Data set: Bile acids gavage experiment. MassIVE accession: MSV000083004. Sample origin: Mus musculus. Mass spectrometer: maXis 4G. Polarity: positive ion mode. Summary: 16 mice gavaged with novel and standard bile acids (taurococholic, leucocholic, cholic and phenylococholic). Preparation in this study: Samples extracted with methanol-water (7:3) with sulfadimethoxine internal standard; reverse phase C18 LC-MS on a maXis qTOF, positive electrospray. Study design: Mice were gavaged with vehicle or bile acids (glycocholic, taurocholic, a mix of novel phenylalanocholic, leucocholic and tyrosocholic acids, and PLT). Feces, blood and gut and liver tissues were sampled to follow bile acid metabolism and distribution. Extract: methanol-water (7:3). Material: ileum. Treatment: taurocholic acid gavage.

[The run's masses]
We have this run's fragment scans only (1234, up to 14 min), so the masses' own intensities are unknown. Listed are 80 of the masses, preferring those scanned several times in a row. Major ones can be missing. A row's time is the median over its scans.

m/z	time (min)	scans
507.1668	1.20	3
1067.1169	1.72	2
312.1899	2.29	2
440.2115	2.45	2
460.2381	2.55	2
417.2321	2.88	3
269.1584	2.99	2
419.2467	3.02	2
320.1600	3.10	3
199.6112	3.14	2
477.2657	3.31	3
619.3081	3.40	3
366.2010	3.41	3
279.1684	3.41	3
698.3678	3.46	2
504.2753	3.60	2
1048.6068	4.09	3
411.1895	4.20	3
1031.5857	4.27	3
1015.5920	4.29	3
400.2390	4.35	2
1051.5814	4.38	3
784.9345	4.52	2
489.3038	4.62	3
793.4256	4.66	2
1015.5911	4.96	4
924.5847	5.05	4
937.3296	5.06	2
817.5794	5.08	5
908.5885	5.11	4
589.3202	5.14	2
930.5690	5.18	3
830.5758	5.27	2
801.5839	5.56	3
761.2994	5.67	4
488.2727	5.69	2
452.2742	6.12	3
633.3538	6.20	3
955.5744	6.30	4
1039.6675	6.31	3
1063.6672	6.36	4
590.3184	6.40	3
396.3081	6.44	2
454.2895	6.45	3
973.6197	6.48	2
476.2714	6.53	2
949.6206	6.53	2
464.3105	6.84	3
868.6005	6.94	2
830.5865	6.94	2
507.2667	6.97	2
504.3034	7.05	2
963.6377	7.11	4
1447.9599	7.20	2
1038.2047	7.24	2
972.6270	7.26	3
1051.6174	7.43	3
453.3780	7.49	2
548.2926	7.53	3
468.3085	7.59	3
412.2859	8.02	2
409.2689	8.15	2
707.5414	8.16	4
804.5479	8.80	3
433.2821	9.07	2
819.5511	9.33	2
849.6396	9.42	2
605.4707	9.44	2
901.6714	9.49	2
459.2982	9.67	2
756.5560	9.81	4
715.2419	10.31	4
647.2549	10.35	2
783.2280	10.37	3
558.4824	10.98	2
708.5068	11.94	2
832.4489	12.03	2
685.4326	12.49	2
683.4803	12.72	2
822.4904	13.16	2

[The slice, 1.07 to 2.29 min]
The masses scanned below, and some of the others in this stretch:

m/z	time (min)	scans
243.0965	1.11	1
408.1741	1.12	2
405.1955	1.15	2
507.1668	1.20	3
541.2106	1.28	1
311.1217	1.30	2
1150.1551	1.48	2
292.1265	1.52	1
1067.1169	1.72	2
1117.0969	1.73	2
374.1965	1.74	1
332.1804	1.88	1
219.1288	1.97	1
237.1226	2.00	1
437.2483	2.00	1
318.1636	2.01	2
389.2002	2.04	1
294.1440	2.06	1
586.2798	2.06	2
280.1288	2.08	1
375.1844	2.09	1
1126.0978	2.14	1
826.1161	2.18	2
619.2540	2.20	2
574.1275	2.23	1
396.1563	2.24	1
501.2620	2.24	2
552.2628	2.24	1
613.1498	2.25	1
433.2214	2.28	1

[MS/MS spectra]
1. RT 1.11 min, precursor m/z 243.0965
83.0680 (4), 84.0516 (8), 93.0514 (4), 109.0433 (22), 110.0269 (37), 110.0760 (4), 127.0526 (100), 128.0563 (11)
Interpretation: Best ion formula, uncertain: C10H15N2O5+. A better scan would help confirm this. Some main peaks are unassigned, so the spectrum may be mixed.

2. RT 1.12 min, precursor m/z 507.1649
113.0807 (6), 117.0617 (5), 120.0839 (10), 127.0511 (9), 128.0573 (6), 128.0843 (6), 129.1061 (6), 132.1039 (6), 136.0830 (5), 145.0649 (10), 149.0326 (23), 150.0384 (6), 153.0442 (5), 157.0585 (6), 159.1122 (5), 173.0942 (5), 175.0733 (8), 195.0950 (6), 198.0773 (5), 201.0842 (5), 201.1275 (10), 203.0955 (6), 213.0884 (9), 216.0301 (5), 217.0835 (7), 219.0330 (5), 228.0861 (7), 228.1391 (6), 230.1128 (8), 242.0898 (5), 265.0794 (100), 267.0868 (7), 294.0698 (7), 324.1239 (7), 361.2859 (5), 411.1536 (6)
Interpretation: Best ion formula, uncertain: C20H28N4NaO10+. A better scan would help confirm this. Estimated probability 0.85.
Assigned peaks: 127.0511 = C5H7N2O2+ | 145.0649 = C10H9O+ | 149.0326 = C5H6N2NaO2+ | 157.0585 = C4H10N2NaO3+ | 173.0942 = C10H14NaO+ | 175.0733 = C9H12NaO2+ | 198.0773 = C9H12NO4+ | 201.1275 = C14H17O+ | 213.0884 = C9H13N2O4+ | 216.0301 = C11H6NO4+ | 228.1391 = C15H18NO+ | 230.1128 = C7H17N3NaO4+ | 242.0898 = C11H13N3NaO2+ | 294.0698 = C10H13N3NaO6+ | 324.1239 = C19H18NO4+ | 411.1536 = C17H23N4O8+ (C3H5NaO2 lost)

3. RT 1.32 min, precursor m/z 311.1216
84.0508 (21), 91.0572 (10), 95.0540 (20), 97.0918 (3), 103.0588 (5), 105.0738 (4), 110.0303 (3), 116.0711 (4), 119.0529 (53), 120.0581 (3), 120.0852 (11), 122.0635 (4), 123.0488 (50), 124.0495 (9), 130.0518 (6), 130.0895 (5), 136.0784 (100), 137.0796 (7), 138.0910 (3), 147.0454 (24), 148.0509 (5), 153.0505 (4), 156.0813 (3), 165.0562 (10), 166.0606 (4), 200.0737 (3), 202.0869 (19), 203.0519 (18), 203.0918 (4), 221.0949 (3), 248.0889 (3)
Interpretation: Composition C14H19N2O6+; not identified further. A better scan would help confirm this. Some main peaks are unassigned, so the spectrum may be mixed.

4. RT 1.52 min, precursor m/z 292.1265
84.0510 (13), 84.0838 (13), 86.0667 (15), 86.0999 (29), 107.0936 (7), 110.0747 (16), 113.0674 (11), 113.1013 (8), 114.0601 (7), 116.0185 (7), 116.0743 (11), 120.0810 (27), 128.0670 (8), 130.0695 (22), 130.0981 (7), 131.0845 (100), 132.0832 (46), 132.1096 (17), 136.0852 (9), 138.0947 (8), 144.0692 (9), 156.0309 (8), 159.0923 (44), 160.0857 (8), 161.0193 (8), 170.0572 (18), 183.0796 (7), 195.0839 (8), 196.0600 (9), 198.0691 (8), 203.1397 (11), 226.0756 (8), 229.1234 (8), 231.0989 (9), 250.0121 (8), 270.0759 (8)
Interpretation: Fragments with one fitting formula: 130.0981 C5H12N3O+, 120.0810 C8H10N+.

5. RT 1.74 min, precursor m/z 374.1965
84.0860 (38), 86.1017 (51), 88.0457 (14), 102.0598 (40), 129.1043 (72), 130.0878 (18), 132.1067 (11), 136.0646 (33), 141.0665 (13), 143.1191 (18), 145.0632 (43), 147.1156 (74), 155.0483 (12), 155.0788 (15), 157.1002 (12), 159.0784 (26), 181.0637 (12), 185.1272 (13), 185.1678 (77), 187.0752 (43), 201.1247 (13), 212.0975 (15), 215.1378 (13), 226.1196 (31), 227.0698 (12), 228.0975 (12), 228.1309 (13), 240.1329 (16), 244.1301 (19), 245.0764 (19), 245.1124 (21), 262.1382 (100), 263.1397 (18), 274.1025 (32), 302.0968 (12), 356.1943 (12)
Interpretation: Fragments with one fitting formula: 143.1191 C7H15N2O+, 141.0665 C6H9N2O2+.

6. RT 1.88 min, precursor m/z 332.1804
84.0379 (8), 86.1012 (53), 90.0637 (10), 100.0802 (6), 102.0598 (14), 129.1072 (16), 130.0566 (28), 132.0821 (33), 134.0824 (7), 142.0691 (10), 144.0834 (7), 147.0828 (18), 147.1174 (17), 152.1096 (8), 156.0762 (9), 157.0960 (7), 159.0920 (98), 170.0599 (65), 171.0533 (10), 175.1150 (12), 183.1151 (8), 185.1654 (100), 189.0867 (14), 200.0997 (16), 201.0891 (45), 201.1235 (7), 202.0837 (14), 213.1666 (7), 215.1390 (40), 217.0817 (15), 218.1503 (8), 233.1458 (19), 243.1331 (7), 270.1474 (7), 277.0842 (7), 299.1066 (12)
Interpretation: Fragments with one fitting formula: 159.0920 C10H11N2+, 147.1174 C11H15+.

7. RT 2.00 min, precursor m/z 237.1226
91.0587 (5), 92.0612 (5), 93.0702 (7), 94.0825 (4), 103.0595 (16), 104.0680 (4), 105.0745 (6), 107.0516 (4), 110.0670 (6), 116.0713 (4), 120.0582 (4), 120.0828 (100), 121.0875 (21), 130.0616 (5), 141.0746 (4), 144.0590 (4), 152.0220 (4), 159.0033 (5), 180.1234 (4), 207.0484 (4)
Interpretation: Composition C12H17N2O3+; not identified further. A better scan would help confirm this. Some main peaks are unassigned, so the spectrum may be mixed.

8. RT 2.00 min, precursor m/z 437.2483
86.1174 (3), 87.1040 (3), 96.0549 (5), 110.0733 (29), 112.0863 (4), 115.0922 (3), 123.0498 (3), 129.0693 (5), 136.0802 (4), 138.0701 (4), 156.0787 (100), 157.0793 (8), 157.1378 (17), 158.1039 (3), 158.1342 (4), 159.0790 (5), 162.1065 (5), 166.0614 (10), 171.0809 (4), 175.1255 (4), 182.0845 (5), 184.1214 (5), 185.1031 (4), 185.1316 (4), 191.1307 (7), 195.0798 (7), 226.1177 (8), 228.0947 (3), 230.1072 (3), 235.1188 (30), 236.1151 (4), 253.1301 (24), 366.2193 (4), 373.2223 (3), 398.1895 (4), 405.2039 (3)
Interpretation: Likely formula C20H32N6O5 ([M+H]+, ion C20H33N6O5+). Estimated probability 0.91. Class: Polypeptides.
Structure candidates for C20H32N6O5 [M+H]+, most likely first: CCC(C)C(NC(=O)C(C)N)C(=O)N1CCCC1C(=O)NC(Cc1cnc[nH]1)C(=O)O (in silico): 0.11 | CC(C)CC(NC(=O)C(C)N)C(=O)N1CCCC1C(=O)NC(Cc1cnc[nH]1)C(=O)O (in silico): 0.07 | other: 0.82
Assigned peaks: 166.0614 = C7H8N3O2+ | 171.0809 = C12H11O+ | 191.1307 = C10H15N4+ | 235.1188 = C11H15N4O2+ | 253.1301 = C11H17N4O3+

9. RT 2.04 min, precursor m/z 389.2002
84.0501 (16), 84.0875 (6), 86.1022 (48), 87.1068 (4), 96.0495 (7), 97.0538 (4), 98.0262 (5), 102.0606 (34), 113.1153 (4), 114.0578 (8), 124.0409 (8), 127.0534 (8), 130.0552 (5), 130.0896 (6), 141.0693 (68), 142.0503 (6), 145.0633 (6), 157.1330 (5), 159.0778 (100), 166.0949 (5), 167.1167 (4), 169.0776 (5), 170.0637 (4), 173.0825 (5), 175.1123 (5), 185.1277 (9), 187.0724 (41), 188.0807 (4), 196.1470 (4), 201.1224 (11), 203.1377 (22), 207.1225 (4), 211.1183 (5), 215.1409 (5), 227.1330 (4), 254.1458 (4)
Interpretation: Best ion formula, uncertain: C16H29N4O7+. A better scan would help confirm this.

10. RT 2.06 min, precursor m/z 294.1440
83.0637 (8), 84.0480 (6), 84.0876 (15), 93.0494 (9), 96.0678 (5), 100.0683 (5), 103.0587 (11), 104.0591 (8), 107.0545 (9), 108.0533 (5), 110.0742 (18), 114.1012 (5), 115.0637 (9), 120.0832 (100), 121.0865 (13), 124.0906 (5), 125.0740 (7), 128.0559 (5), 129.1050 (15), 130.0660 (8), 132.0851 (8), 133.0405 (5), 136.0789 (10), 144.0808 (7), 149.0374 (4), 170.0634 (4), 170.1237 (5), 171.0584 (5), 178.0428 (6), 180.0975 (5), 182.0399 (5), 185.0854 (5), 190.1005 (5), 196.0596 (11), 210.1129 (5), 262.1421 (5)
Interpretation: Composition C14H20N3O4+; not identified further. A better scan would help confirm this. Some main peaks are unassigned, so the spectrum may be mixed.

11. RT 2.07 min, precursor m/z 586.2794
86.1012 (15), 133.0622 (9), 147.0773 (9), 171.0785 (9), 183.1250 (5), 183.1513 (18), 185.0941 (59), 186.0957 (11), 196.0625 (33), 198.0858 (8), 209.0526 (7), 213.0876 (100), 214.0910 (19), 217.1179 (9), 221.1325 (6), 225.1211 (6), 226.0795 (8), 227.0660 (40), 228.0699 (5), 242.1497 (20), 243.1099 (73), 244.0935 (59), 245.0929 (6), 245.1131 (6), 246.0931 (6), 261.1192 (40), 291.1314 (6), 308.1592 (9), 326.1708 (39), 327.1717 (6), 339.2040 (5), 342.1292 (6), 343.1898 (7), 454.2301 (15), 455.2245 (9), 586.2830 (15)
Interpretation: Likely formula C24H39N7O10 ([M+H]+, ion C24H40N7O10+). Estimated probability 0.97. Class: Polypeptides.
Structure candidates for C24H39N7O10 [M+H]+, most likely first: CC(C)CC(NC(=O)C1CCCN1C(=O)C(N)CC(=O)O)C(=O)NC(CCC(N)=O)C(=O)NC(CC(N)=O)C(=O)O (in silico): 0.12 | other: 0.88
Assigned peaks: 133.0622 = C4H9N2O3+ | 147.0773 = C5H11N2O3+ | 183.1250 = C8H15N4O+ | 196.0625 = C10H6N5+ | 209.0526 = C4H9N4O6+ | 213.0876 = C9H13N2O4+ | 221.1325 = C17H17+ | 225.1211 = C6H17N4O5+ | 227.0660 = C7H9N5O4+• | 242.1497 = C9H18N6O2+• | 243.1099 = C9H15N4O4+ | 244.0935 = C9H14N3O5+ | 245.0929 = C13H13N2O3+ | 291.1314 = C10H19N4O6+ | 343.1898 = C17H23N6O2+ | 454.2301 = C20H32N5O7+ | 586.2830 = C24H40N7O10+ precursor

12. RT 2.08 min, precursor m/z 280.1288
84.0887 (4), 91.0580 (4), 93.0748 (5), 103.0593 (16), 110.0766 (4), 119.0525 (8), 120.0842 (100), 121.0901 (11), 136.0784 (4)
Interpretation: Best ion formula, uncertain: C13H18N3O4+. A better scan would help confirm this. Some main peaks are unassigned, so the spectrum may be mixed.

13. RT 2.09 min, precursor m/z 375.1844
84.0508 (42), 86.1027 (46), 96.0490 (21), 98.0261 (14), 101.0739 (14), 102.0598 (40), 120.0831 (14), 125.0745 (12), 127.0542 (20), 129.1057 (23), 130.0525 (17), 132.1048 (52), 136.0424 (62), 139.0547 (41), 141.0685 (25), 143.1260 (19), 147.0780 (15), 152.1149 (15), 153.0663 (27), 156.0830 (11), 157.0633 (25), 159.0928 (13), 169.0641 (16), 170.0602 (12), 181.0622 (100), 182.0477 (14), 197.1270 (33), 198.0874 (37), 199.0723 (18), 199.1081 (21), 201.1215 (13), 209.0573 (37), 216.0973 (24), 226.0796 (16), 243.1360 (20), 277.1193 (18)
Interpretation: Composition C15H27N4O7+; not identified further. A better scan would help confirm this.

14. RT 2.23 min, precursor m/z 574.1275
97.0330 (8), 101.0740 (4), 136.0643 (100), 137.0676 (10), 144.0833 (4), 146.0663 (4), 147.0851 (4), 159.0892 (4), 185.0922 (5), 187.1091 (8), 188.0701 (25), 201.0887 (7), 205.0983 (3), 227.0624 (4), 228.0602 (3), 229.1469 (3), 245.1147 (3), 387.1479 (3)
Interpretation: Likely formula C19H24N7O12P ([M+H]+, ion C19H25N7O12P+). A better scan would help confirm this. Estimated probability 0.76.
Structure candidates for C19H24N7O12P [M+H]+, most likely first: Nc1ncnc2c1ncn2C1OC(CO)C(OP(=O)(O)OCC2OC(n3ccc(=O)[nH]c3=O)C(O)C2O)C1O: 0.28 | Uridylyladenosine, Nc1ncnc2c1ncn2C1OC(COP(=O)(O)OC2C(CO)OC(n3ccc(=O)[nH]c3=O)C2O)C(O)C1O: 0.06 | Nc1ncnc2c1ncn2C1OC(CC2(CO)OC(n3ccc(=O)[nH]c3=O)C(O)C2OP(=O)(O)O)C(O)C1O: 0.05 | Nc1ncnc2c1ncn2C1OC(CC2(n3ccc(=O)[nH]c3=O)OC(COP(=O)(O)O)C(O)C2O)C(O)C1O: 0.03 | Nc1ncnc2c1ncn2C1OC(COP(=O)(O)OC2C(O)C(CO)OC2n2ccc(O)nc2=O)C(O)C1O: 0.03 | other: 0.55
Assigned peaks: 187.1091 = C8H15N2O3+

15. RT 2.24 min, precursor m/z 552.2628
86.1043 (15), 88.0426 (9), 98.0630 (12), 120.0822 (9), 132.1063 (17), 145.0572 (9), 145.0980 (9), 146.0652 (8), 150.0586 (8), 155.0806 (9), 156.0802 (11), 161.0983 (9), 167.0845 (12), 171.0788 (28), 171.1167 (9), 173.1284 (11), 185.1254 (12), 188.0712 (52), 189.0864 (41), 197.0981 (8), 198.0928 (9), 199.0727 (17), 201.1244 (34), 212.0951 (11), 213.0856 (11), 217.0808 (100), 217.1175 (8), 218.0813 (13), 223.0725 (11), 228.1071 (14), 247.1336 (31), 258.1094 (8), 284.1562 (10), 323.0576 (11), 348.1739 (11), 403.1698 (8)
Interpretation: Fragments with one fitting formula: 171.1167 C13H15+, 145.0980 C6H13N2O2+.

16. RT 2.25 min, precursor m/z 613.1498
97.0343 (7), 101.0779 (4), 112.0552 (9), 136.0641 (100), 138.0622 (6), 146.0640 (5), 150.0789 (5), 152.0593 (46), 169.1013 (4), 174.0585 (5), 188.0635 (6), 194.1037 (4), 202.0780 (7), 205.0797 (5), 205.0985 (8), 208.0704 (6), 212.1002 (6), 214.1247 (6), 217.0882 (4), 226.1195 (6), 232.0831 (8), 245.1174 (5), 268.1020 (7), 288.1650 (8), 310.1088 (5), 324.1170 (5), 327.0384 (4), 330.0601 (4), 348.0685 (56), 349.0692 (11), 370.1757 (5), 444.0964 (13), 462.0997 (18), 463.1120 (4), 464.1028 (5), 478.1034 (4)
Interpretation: Best ion formula, uncertain: C20H26N10O11P+. A better scan would help confirm this. Estimated probability 0.70.
Structure candidates for C20H25N10O11P [M+H]+, most likely first: Nc1nc2c(ncn2C2OC(COP(=O)(O)OC3C(CO)OC(n4cnc5c(N)ncnc54)C3O)C(O)C2O)c(=O)[nH]1: 0.13 | Nc1nc2c(ncn2C2OC(CO)C(OP(=O)(O)OCC3OC(n4cnc5c(N)ncnc54)C(O)C3O)C2O)c(=O)[nH]1: 0.10 | Nc1nc2c(ncn2C2OC(CO)C(O)C2OP(=O)(O)OCC2OC(n3cnc4c(N)ncnc43)C(O)C2O)c(=O)[nH]1: 0.09 | other: 0.68
Assigned peaks: 205.0985 = C11H13N2O2+ | 226.1195 = C10H16N3O3+

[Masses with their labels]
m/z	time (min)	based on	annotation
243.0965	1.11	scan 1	tentatively C10H15N2O5+ (the spectrum may be mixed)
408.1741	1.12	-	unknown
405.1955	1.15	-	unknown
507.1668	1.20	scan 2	tentatively C20H28N4NaO10+
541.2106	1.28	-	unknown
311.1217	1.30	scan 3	probably C14H19N2O6+ (the spectrum may be mixed)
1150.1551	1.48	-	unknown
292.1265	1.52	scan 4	unknown
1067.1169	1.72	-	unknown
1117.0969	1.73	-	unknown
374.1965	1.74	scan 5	unknown
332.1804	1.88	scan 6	unknown
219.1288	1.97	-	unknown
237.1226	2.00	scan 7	probably C12H17N2O3+ (the spectrum may be mixed)
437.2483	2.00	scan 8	probably C20H32N6O5 [M+H]+
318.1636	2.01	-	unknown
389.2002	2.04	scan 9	tentatively C16H29N4O7+
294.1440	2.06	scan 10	probably C14H20N3O4+ (the spectrum may be mixed)
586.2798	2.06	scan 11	probably C24H39N7O10 [M+H]+
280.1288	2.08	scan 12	tentatively C13H18N3O4+ (the spectrum may be mixed)
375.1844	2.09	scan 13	probably C15H27N4O7+
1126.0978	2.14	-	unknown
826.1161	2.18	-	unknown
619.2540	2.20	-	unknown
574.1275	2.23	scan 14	probably C19H24N7O12P [M+H]+
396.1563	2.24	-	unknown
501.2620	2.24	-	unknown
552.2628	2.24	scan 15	unknown
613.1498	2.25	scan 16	tentatively C20H26N10O11P+
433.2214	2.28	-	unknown